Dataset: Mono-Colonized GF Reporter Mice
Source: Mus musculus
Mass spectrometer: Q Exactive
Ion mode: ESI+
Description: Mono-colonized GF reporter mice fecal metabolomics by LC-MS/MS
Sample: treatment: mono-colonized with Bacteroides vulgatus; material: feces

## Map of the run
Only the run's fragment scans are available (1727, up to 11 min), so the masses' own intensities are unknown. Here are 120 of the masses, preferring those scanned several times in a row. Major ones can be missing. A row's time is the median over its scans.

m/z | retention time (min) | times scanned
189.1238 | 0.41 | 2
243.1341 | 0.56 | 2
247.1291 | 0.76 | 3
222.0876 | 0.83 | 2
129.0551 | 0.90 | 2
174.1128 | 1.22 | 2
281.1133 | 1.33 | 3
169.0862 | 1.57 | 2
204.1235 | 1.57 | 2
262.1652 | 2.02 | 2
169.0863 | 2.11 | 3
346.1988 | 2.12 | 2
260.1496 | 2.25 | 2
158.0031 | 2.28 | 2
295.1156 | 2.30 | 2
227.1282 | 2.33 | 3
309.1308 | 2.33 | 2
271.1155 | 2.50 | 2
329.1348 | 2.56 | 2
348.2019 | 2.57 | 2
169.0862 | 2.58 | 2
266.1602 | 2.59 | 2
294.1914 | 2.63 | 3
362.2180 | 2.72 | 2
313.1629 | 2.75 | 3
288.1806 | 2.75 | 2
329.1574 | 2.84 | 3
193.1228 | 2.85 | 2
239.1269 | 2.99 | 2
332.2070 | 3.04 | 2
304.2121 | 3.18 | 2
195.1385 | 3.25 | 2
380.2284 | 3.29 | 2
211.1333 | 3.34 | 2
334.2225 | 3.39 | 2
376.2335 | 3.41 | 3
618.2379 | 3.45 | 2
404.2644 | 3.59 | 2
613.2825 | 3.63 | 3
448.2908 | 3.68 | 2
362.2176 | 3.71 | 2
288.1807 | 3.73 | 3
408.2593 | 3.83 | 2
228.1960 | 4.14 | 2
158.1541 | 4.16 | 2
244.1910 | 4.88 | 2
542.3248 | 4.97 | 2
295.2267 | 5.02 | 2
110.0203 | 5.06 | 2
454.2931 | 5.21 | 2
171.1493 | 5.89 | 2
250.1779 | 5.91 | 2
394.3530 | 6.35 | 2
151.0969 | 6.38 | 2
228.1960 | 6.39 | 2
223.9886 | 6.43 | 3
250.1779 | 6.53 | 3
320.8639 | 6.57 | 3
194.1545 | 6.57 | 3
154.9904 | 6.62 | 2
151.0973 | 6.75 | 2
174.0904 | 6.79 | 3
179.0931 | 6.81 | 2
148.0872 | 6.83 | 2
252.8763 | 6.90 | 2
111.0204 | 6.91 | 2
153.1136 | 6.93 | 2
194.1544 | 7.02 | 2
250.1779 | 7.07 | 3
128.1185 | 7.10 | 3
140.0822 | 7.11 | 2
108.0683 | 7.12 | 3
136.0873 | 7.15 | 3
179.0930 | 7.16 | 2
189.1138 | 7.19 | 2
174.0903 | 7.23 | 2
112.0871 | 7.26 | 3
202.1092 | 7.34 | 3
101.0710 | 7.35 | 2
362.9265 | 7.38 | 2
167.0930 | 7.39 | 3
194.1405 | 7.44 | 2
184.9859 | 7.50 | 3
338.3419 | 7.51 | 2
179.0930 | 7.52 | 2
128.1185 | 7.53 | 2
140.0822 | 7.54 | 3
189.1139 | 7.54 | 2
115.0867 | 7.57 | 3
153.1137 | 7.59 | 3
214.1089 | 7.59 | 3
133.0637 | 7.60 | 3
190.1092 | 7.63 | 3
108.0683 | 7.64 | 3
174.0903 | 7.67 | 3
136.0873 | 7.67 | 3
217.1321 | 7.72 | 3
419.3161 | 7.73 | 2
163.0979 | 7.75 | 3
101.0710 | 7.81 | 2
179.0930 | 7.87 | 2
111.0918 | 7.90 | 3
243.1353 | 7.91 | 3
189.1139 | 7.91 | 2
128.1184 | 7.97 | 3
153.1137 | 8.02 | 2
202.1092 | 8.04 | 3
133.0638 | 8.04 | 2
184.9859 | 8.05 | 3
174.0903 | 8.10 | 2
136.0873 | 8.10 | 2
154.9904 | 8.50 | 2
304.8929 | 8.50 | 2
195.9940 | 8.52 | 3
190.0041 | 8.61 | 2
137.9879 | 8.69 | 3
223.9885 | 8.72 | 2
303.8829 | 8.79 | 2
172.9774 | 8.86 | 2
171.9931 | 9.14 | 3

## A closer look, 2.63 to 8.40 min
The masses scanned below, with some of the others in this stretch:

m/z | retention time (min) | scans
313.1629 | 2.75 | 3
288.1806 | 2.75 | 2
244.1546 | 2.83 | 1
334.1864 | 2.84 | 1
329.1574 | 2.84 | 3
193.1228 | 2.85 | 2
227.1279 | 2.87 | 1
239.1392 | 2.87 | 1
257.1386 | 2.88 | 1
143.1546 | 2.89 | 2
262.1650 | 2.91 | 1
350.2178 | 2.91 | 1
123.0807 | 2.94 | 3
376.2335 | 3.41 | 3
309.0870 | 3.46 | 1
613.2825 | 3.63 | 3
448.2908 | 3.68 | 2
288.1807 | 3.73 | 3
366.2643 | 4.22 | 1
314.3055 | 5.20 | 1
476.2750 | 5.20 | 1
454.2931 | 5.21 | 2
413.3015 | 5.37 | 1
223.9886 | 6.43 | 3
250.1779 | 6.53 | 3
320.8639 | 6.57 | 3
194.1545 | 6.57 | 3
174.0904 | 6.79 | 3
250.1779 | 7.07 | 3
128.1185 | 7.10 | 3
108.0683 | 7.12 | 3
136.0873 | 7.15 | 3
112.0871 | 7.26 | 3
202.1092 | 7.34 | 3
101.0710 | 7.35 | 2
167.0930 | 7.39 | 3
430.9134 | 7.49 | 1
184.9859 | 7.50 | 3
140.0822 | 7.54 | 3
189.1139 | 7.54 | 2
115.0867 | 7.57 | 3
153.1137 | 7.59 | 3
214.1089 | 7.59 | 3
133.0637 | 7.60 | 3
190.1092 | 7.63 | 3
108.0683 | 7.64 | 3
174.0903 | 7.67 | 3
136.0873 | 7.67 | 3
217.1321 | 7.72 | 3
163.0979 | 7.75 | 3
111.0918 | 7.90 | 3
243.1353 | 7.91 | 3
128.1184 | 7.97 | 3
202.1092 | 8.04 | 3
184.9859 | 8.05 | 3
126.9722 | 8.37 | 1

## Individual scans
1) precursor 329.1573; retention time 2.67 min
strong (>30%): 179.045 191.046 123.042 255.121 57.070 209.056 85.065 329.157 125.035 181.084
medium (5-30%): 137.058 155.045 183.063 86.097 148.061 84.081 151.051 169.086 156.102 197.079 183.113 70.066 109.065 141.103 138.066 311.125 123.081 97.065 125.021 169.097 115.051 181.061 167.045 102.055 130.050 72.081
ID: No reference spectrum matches. No formula scored well. By mass alone: 169.097 C8H13N2O2+, 156.102 C8H14NO2+, 155.045 C6H7N2O3+, 141.103 C7H13N2O+, 138.066 C6H8N3O+, 130.050 C5H8NO3+, 125.035 C5H5N2O2+, 123.081 C8H11O+, 115.051 C4H7N2O2+, 109.065 C7H9O+, 102.055 C4H8NO2+, 97.065 C6H9O+, 86.097 C5H12N+, 85.065 C5H9O+, 84.081 C5H10N+, 72.081 C4H10N+, 70.066 C4H8N+, 57.070 C4H9+.

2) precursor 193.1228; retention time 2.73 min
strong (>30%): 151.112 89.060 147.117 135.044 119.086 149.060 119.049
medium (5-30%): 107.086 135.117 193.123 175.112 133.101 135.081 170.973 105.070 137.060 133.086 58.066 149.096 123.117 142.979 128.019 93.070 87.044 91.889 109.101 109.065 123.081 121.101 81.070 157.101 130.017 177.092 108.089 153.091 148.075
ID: Ion C12H17O2+, likely [M+H]+ of C12H16O2; structure open. Confidence 0.78.
Fragment ions: m/z 193.123 C12H17O2+ (precursor); m/z 177.092 C11H13O2+ (CH4 lost); m/z 175.112 C12H15O+ (H2O lost); m/z 157.101 C12H13+ (2 H2O lost); m/z 153.091 C9H13O2+ (C3H4 lost); m/z 151.112 C10H15O+ (C2H2O lost); m/z 149.096 C10H13O+ (C2H4O lost); m/z 149.060 C9H9O2+ (C3H8 lost); m/z 147.117 C11H15+ (CH2O2 lost); m/z 137.060 C8H9O2+ (C4H8 lost); m/z 135.117 C10H15+ (C2H2O2 lost); m/z 135.081 C9H11O+ (C3H6O lost); m/z 135.044 C8H7O2+ (C4H10 lost); m/z 133.101 C10H13+ (C2H4O2 lost); m/z 123.117 C9H15+ (C3H2O2 lost); m/z 123.081 C8H11O+ (C4H6O lost); m/z 121.101 C9H13+ (C3H4O2 lost); m/z 119.086 C9H11+ (C3H6O2 lost); m/z 119.049 C8H7O+ (C4H10O lost); m/z 109.101 C8H13+ (C4H4O2 lost); m/z 109.065 C7H9O+ (C5H8O lost); m/z 107.086 C8H11+ (C4H6O2 lost); m/z 105.070 C8H9+ (C4H8O2 lost); m/z 93.070 C7H9+; m/z 87.044 C4H7O2+; m/z 81.070 C6H9+

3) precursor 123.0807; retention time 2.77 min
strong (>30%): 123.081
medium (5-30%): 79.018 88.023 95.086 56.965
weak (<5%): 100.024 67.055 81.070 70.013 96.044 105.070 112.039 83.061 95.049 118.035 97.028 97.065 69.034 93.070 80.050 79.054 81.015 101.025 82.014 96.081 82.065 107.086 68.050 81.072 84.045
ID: Ion C8H11O+, likely [M+H]+ of C8H10O; structure open. Confidence 0.97.
Fragment ions: m/z 123.081 C8H11O+ (precursor); m/z 105.070 C8H9+ (H2O lost); m/z 97.065 C6H9O+ (C2H2 lost); m/z 95.086 C7H11+ (CO lost); m/z 95.049 C6H7O+ (C2H4 lost); m/z 93.070 C7H9+ (CH2O lost); m/z 81.070 C6H9+ (C2H2O lost); m/z 79.054 C6H7+ (C2H4O lost); m/z 79.018 C5H3O+ (C3H8 lost); m/z 69.034 C4H5O+ (C4H6 lost); m/z 67.055 C5H7+ (C3H4O lost)

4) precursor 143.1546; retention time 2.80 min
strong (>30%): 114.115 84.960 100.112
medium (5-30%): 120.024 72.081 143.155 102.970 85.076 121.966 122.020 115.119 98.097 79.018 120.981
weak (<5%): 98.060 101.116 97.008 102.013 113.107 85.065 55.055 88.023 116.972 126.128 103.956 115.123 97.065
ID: Ion C8H19N2+, likely [M+H]+ of C8H18N2; structure open. Confidence 0.74.
Fragment ions: m/z 143.155 C8H19N2+ (precursor); m/z 100.112 C6H14N+ (C2H5N lost); m/z 98.097 C6H12N+ (C2H7N lost); m/z 85.076 C4H9N2+ (C4H10 lost); m/z 72.081 C4H10N+ (C4H9N lost)

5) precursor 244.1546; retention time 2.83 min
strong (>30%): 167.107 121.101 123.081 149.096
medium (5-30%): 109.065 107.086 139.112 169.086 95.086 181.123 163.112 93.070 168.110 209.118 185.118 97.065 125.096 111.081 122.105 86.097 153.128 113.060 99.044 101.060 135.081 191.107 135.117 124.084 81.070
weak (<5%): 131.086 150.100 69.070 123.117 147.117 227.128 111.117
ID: Ion formula C12H22NO4+; adduct and structure open. Confidence 1.00.
Fragment ions: m/z 227.128 C12H19O4+ (NH3 lost); m/z 209.118 C12H17O3+ (H2O + NH3 lost); m/z 191.107 C12H15O2+ (2 H2O + NH3 lost); m/z 185.118 C10H17O3+ (C2H5NO lost); m/z 181.123 C11H17O2+ (CH5NO2 lost); m/z 169.086 C9H13O3+ (C3H9NO lost); m/z 167.107 C10H15O2+ (C2H7NO2 lost); m/z 163.112 C11H15O+; m/z 153.128 C10H17O+ (C2H5NO3 lost); m/z 149.096 C10H13O+; m/z 147.117 C11H15+; m/z 139.112 C9H15O+; m/z 135.117 C10H15+; m/z 135.081 C9H11O+; m/z 131.086 C10H11+; m/z 125.096 C8H13O+; m/z 123.117 C9H15+; m/z 123.081 C8H11O+; m/z 121.101 C9H13+; m/z 113.060 C6H9O2+; m/z 111.081 C7H11O+; m/z 109.065 C7H9O+; m/z 107.086 C8H11+; m/z 101.060 C5H9O2+; m/z 99.044 C5H7O2+; m/z 97.065 C6H9O+; m/z 95.086 C7H11+; m/z 93.070 C7H9+; m/z 81.070 C6H9+; m/z 69.070 C5H9+

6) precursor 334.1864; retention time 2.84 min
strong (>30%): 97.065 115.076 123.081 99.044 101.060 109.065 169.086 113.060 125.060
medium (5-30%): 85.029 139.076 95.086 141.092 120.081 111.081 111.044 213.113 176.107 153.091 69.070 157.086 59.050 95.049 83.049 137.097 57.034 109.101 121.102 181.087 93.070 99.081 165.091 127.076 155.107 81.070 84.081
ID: Ion C15H28NO7+, likely [M+NH4]+ of C15H24O7; structure open. Confidence 0.91.
Fragment ions: m/z 213.113 C11H17O4+; m/z 181.087 C10H13O3+; m/z 176.107 C11H14NO+; m/z 169.086 C9H13O3+; m/z 165.091 C10H13O2+; m/z 157.086 C8H13O3+; m/z 155.107 C9H15O2+; m/z 153.091 C9H13O2+; m/z 141.092 C8H13O2+; m/z 139.076 C8H11O2+; m/z 137.097 C9H13O+; m/z 127.076 C7H11O2+; m/z 125.060 C7H9O2+; m/z 123.081 C8H11O+; m/z 121.102 C9H13+; m/z 115.076 C6H11O2+; m/z 113.060 C6H9O2+; m/z 111.081 C7H11O+; m/z 111.044 C6H7O2+; m/z 109.101 C8H13+; m/z 109.065 C7H9O+; m/z 101.060 C5H9O2+; m/z 99.081 C6H11O+; m/z 99.044 C5H7O2+; m/z 97.065 C6H9O+; m/z 95.086 C7H11+; m/z 95.049 C6H7O+; m/z 93.070 C7H9+; m/z 85.029 C4H5O2+; m/z 83.049 C5H7O+; m/z 81.070 C6H9+; m/z 69.070 C5H9+; m/z 59.050 C3H7O+; m/z 57.034 C3H5O+

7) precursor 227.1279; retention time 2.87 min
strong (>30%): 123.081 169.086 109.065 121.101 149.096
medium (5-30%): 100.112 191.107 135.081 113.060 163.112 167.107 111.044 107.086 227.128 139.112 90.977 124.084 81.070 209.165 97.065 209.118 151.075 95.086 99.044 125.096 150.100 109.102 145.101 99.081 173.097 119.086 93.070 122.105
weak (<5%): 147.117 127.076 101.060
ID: Ion formula C12H19O4+; adduct and structure open. Confidence 1.00.
Fragment ions: m/z 227.128 C12H19O4+ (precursor); m/z 209.118 C12H17O3+ (H2O lost); m/z 191.107 C12H15O2+ (2 H2O lost); m/z 173.097 C12H13O+ (3 H2O lost); m/z 169.086 C9H13O3+ (C3H6O lost); m/z 167.107 C10H15O2+ (C2H4O2 lost); m/z 163.112 C11H15O+ (CH2O2 + H2O lost); m/z 151.075 C9H11O2+ (C3H8O2 lost); m/z 149.096 C10H13O+ (C2H6O3 lost); m/z 147.117 C11H15+ (CH4O4 lost); m/z 145.101 C11H13+; m/z 139.112 C9H15O+ (C3H4O3 lost); m/z 135.081 C9H11O+ (C3H8O3 lost); m/z 127.076 C7H11O2+; m/z 125.096 C8H13O+; m/z 123.081 C8H11O+; m/z 121.101 C9H13+; m/z 119.086 C9H11+; m/z 113.060 C6H9O2+; m/z 111.044 C6H7O2+; m/z 109.102 C8H13+; m/z 109.065 C7H9O+; m/z 107.086 C8H11+; m/z 101.060 C5H9O2+; m/z 99.081 C6H11O+; m/z 99.044 C5H7O2+; m/z 97.065 C6H9O+; m/z 95.086 C7H11+; m/z 93.070 C7H9+; m/z 81.070 C6H9+

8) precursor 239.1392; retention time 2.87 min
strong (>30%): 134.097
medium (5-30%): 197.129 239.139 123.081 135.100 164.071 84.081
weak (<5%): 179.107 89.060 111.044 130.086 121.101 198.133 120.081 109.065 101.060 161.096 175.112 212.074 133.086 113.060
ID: Ion C12H19N2O3+, likely [M+H]+ of C12H18N2O3; structure open. Confidence 0.76.
Candidates for C12H18N2O3 [M+H]+, with the chance of each: CC(=O)NC(CCCCn1cccc1)C(=O)O (in silico) (13%); other (87%)
Fragment ions: m/z 239.139 C12H19N2O3+ (precursor); m/z 197.129 C10H17N2O2+ (C2H2O lost); m/z 179.107 C11H15O2+ (CH4N2O lost); m/z 164.071 C9H10NO2+ (C3H9NO lost); m/z 134.097 C9H12N+; m/z 123.081 C8H11O+; m/z 84.081 C5H10N+

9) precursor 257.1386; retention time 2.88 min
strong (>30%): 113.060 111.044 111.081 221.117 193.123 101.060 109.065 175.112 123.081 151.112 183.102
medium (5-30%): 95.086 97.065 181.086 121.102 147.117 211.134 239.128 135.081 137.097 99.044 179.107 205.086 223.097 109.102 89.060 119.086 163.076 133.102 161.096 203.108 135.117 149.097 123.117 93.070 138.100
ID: Ion formula C13H21O5+; adduct and structure open. Confidence 0.99.
Fragment ions: m/z 239.128 C13H19O4+ (H2O lost); m/z 223.097 C12H15O4+; m/z 221.117 C13H17O3+ (2 H2O lost); m/z 211.134 C12H19O3+ (CH2O2 lost); m/z 205.086 C12H13O3+; m/z 203.108 C13H15O2+ (3 H2O lost); m/z 193.123 C12H17O2+ (CH2O2 + H2O lost); m/z 183.102 C10H15O3+ (C3H6O2 lost); m/z 181.086 C10H13O3+ (C3H8O2 lost); m/z 179.107 C11H15O2+ (C2H6O3 lost); m/z 175.112 C12H15O+; m/z 163.076 C10H11O2+; m/z 161.096 C11H13O+; m/z 151.112 C10H15O+; m/z 149.097 C10H13O+; m/z 147.117 C11H15+; m/z 137.097 C9H13O+; m/z 135.117 C10H15+; m/z 135.081 C9H11O+; m/z 133.102 C10H13+; m/z 123.117 C9H15+; m/z 123.081 C8H11O+; m/z 121.102 C9H13+; m/z 119.086 C9H11+; m/z 113.060 C6H9O2+; m/z 111.081 C7H11O+; m/z 111.044 C6H7O2+; m/z 109.102 C8H13+; m/z 109.065 C7H9O+; m/z 101.060 C5H9O2+; m/z 99.044 C5H7O2+; m/z 97.065 C6H9O+; m/z 95.086 C7H11+; m/z 93.070 C7H9+; m/z 89.060 C4H9O2+

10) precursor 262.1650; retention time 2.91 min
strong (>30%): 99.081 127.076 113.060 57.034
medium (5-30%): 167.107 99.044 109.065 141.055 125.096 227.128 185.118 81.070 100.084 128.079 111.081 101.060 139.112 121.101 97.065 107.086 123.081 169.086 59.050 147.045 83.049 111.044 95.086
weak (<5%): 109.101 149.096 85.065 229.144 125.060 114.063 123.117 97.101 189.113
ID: Ion C12H24NO5+, likely [M+NH4]+ of C12H20O5; structure open. Confidence 0.95.
Fragment ions: m/z 227.128 C12H19O4+ (H2O + NH3 lost); m/z 185.118 C10H17O3+ (C2H7NO2 lost); m/z 169.086 C9H13O3+; m/z 167.107 C10H15O2+; m/z 141.055 C7H9O3+; m/z 139.112 C9H15O+; m/z 127.076 C7H11O2+; m/z 125.096 C8H13O+; m/z 123.081 C8H11O+; m/z 121.101 C9H13+; m/z 113.060 C6H9O2+; m/z 111.081 C7H11O+; m/z 111.044 C6H7O2+; m/z 109.101 C8H13+; m/z 109.065 C7H9O+; m/z 107.086 C8H11+; m/z 101.060 C5H9O2+; m/z 99.081 C6H11O+; m/z 99.044 C5H7O2+; m/z 97.065 C6H9O+; m/z 95.086 C7H11+; m/z 83.049 C5H7O+; m/z 81.070 C6H9+; m/z 59.050 C3H7O+; m/z 57.034 C3H5O+

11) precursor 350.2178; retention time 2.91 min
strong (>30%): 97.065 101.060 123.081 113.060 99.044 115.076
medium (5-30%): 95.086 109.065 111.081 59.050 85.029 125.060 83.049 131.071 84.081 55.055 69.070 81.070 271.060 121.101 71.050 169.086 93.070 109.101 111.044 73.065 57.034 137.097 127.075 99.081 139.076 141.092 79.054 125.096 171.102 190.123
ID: Ion C16H32NO7+, likely [M+NH4]+ of C16H28O7; structure open. Confidence 0.97.
Fragment ions: m/z 190.123 C12H16NO+; m/z 171.102 C9H15O3+; m/z 169.086 C9H13O3+; m/z 141.092 C8H13O2+; m/z 139.076 C8H11O2+; m/z 137.097 C9H13O+; m/z 131.071 C6H11O3+; m/z 127.075 C7H11O2+; m/z 125.096 C8H13O+; m/z 125.060 C7H9O2+; m/z 123.081 C8H11O+; m/z 121.101 C9H13+; m/z 115.076 C6H11O2+; m/z 113.060 C6H9O2+; m/z 111.081 C7H11O+; m/z 111.044 C6H7O2+; m/z 109.101 C8H13+; m/z 109.065 C7H9O+; m/z 101.060 C5H9O2+; m/z 99.081 C6H11O+; m/z 99.044 C5H7O2+; m/z 97.065 C6H9O+; m/z 95.086 C7H11+; m/z 93.070 C7H9+; m/z 85.029 C4H5O2+; m/z 83.049 C5H7O+; m/z 81.070 C6H9+; m/z 79.054 C6H7+; m/z 73.065 C4H9O+; m/z 71.050 C4H7O+; m/z 69.070 C5H9+; m/z 59.050 C3H7O+; m/z 57.034 C3H5O+; m/z 55.055 C4H7+

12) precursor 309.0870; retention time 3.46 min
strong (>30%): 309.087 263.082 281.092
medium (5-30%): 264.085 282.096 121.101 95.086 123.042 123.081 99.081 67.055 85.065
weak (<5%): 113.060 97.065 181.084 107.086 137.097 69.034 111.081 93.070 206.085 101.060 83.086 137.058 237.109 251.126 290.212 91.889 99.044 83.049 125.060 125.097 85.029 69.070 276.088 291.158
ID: Ion C17H13N2O4+, likely [M+H]+ of C17H12N2O4; structure open. Confidence 0.85.
Candidates for C17H12N2O4 [M+H]+, with the chance of each: Flazin, O=C(O)c1cc2c([nH]c3ccccc32)c(-c2ccc(CO)o2)n1 (52%); other (48%)
Fragment ions: m/z 309.087 C17H13N2O4+ (precursor); m/z 281.092 C16H13N2O3+ (CO lost); m/z 263.082 C16H11N2O2+ (CH2O2 lost); m/z 69.034 C4H5O+; m/z 67.055 C5H7+

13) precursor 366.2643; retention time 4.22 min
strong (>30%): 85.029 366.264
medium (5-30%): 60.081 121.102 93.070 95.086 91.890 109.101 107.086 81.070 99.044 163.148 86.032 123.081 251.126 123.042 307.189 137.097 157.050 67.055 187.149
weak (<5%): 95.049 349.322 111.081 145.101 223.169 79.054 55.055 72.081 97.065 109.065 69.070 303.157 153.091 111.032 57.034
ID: acylcarnitine; CAR 14:3; C21H35NO4; [M+H]+. The chain is known only by its carbons and double bonds.
Fragment ions: m/z 366.264 C21H36NO4+ (precursor); m/z 187.149 C14H19+; m/z 163.148 C12H19+; m/z 157.050 C7H9O4+; m/z 137.097 C9H13O+; m/z 123.081 C8H11O+; m/z 121.102 C9H13+; m/z 109.101 C8H13+; m/z 107.086 C8H11+; m/z 99.044 C5H7O2+; m/z 95.086 C7H11+; m/z 95.049 C6H7O+; m/z 93.070 C7H9+; m/z 85.029 C4H5O2+; m/z 81.070 C6H9+; m/z 67.055 C5H7+; m/z 60.081 C3H10N+

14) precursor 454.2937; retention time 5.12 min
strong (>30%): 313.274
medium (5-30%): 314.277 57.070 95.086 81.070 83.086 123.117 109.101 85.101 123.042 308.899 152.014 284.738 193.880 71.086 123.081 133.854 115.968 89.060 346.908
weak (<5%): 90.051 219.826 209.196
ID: Level 3: LPE 16:0 | C21H44NO7P | [M+H]+.
Fragment ions: m/z 313.274 C19H37O3+; m/z 123.117 C9H15+; m/z 123.081 C8H11O+; m/z 109.101 C8H13+; m/z 95.086 C7H11+; m/z 89.060 C4H9O2+; m/z 85.101 C6H13+; m/z 83.086 C6H11+; m/z 81.070 C6H9+; m/z 71.086 C5H11+; m/z 57.070 C4H9+

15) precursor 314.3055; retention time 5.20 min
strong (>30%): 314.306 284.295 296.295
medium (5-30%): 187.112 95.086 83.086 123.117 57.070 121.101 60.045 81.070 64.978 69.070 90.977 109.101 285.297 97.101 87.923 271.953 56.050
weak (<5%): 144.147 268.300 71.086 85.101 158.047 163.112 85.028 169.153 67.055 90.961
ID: Ion C19H40NO2+, likely [M+H]+ of C19H39NO2; structure open. Confidence 0.83.
Candidates for C19H39NO2 [M+H]+, with the chance of each: N-(hydroxymethyl)octadecanamide, CCCCCCCCCCCCCCCCCC(=O)NCO (31%); 12-hydroxy-N-methyloctadecanamide, CCCCCCC(O)CCCCCCCCCCC(=O)NC (4%); N-hydroxynonadecanamide, CCCCCCCCCCCCCCCCCCC(=O)NO (3%); other (62%)
Fragment ions: m/z 314.306 C19H40NO2+ (precursor); m/z 296.295 C19H38NO+ (H2O lost); m/z 284.295 C18H38NO+ (CH2O lost); m/z 268.300 C18H38N+ (CH2O2 lost); m/z 123.117 C9H15+; m/z 121.101 C9H13+; m/z 109.101 C8H13+; m/z 97.101 C7H13+; m/z 95.086 C7H11+; m/z 85.101 C6H13+; m/z 85.028 C4H5O2+; m/z 83.086 C6H11+; m/z 81.070 C6H9+; m/z 71.086 C5H11+; m/z 69.070 C5H9+; m/z 67.055 C5H7+; m/z 60.045 C2H6NO+; m/z 57.070 C4H9+; m/z 56.050 C3H6N+

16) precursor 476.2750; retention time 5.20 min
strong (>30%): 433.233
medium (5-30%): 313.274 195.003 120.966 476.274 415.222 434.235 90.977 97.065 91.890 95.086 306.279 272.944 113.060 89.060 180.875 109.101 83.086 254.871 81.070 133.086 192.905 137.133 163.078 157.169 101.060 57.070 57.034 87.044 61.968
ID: Elutes with scan 14, and together they fit one molecule, C21H44NO7P, as [M+H]+ there and [M+Na]+ here. [M+Na]+ of C21H44NO7P. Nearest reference: LPE 16:0; the fit is partial. Belongs to lysophosphatidylethanolamine.
Fragment ions: m/z 476.274 C21H44NNaO7P+ (precursor); m/z 433.233 C19H39NaO7P+ (C2H5N lost); m/z 415.222 C19H37NaO6P+ (C2H7NO lost); m/z 313.274 C19H37O3+; m/z 195.003 C3H9NaO6P+; m/z 109.101 C8H13+; m/z 95.086 C7H11+; m/z 83.086 C6H11+; m/z 81.070 C6H9+; m/z 57.070 C4H9+; m/z 57.034 C3H5O+

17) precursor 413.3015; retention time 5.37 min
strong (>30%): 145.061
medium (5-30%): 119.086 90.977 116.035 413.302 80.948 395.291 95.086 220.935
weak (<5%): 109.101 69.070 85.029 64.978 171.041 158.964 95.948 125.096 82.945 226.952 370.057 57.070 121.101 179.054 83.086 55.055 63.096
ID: Ion formula C22H41N2O5+; adduct and structure open. Another ion of the same compound would help confirm this. Confidence 0.98.
Fragment ions: m/z 413.302 C22H41N2O5+ (precursor); m/z 395.291 C22H39N2O4+ (H2O lost); m/z 171.041 C6H7N2O4+; m/z 145.061 C5H9N2O3+; m/z 119.086 C9H11+; m/z 116.035 C4H6NO3+; m/z 109.101 C8H13+; m/z 95.086 C7H11+; m/z 85.029 C4H5O2+; m/z 69.070 C5H9+

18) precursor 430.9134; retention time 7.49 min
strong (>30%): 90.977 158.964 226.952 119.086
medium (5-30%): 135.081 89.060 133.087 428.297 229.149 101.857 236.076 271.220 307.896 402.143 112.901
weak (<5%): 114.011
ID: Likely salt cluster ion. Confidence 0.84.

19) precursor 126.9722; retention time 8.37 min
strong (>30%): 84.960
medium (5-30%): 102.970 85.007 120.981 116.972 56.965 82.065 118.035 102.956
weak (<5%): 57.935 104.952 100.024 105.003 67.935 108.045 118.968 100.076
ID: Likely inorganic or metal-containing ion. Confidence 0.80.

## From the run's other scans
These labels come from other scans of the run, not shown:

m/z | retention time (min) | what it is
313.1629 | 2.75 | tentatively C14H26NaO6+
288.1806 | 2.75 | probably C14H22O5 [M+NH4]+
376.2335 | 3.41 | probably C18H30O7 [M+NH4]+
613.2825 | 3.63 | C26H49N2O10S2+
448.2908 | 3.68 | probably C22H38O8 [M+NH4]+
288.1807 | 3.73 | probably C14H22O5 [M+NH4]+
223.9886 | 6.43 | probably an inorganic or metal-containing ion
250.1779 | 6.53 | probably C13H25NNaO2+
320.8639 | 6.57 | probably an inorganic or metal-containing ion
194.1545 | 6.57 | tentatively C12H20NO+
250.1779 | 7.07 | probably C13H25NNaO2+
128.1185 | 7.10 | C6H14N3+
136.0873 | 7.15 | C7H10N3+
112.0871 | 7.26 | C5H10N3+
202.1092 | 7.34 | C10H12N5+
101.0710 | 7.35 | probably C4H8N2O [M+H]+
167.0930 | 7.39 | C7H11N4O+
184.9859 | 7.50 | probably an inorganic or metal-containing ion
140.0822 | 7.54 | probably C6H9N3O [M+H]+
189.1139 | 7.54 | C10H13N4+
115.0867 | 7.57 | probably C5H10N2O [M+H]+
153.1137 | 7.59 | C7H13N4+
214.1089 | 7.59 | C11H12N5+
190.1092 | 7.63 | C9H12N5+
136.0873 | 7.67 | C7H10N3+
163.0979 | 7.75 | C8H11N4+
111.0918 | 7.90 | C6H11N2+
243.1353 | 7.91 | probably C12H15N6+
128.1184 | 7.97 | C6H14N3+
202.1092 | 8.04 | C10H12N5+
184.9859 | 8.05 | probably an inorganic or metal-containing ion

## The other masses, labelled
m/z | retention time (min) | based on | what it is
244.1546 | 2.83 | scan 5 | C12H22NO4+
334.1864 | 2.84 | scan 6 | probably C15H24O7 [M+NH4]+
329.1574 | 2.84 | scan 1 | unknown
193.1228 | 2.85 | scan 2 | probably C12H16O2 [M+H]+
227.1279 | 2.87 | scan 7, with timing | probably [M+H-H2O]+ of the molecule that gives 262.1650 (C12H20O5)
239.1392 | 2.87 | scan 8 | probably C12H18N2O3 [M+H]+
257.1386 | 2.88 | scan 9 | C13H21O5+
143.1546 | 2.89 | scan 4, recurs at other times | probably C8H18N2 [M+H]+ (perhaps background, or a peak's tail)
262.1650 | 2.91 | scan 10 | probably C12H20O5 [M+NH4]+
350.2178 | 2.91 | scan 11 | probably C16H28O7 [M+NH4]+
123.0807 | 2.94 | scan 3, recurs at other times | probably C8H10O [M+H]+ (perhaps background, or a peak's tail)
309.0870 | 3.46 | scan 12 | probably C17H12N2O4 [M+H]+
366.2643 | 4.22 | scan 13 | CAR 14:3, C21H35NO4 [M+H]+
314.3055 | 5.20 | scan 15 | probably C19H39NO2 [M+H]+
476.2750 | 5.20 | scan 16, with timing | probably [M+Na]+ of the molecule that gives 454.2931 (LPE 16:0)
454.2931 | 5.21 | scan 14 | LPE 16:0, C21H44NO7P [M+H]+
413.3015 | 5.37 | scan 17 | probably C22H41N2O5+
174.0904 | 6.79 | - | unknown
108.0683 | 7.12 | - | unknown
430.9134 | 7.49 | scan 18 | probably a salt cluster ion
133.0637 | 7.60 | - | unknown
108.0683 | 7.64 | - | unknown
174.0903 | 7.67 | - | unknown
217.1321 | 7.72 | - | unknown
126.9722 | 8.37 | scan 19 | probably an inorganic or metal-containing ion

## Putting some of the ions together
- At 2.91 min, 2 masses probably come from one molecule, C12H20O5: 262.1650 [M+NH4]+ and 227.1279 [M+H-H2O]+.
- At 5.21 min, 2 masses probably come from one molecule, LPE 16:0 (C21H44NO7P): 454.2931 [M+H]+ and 476.2750 [M+Na]+.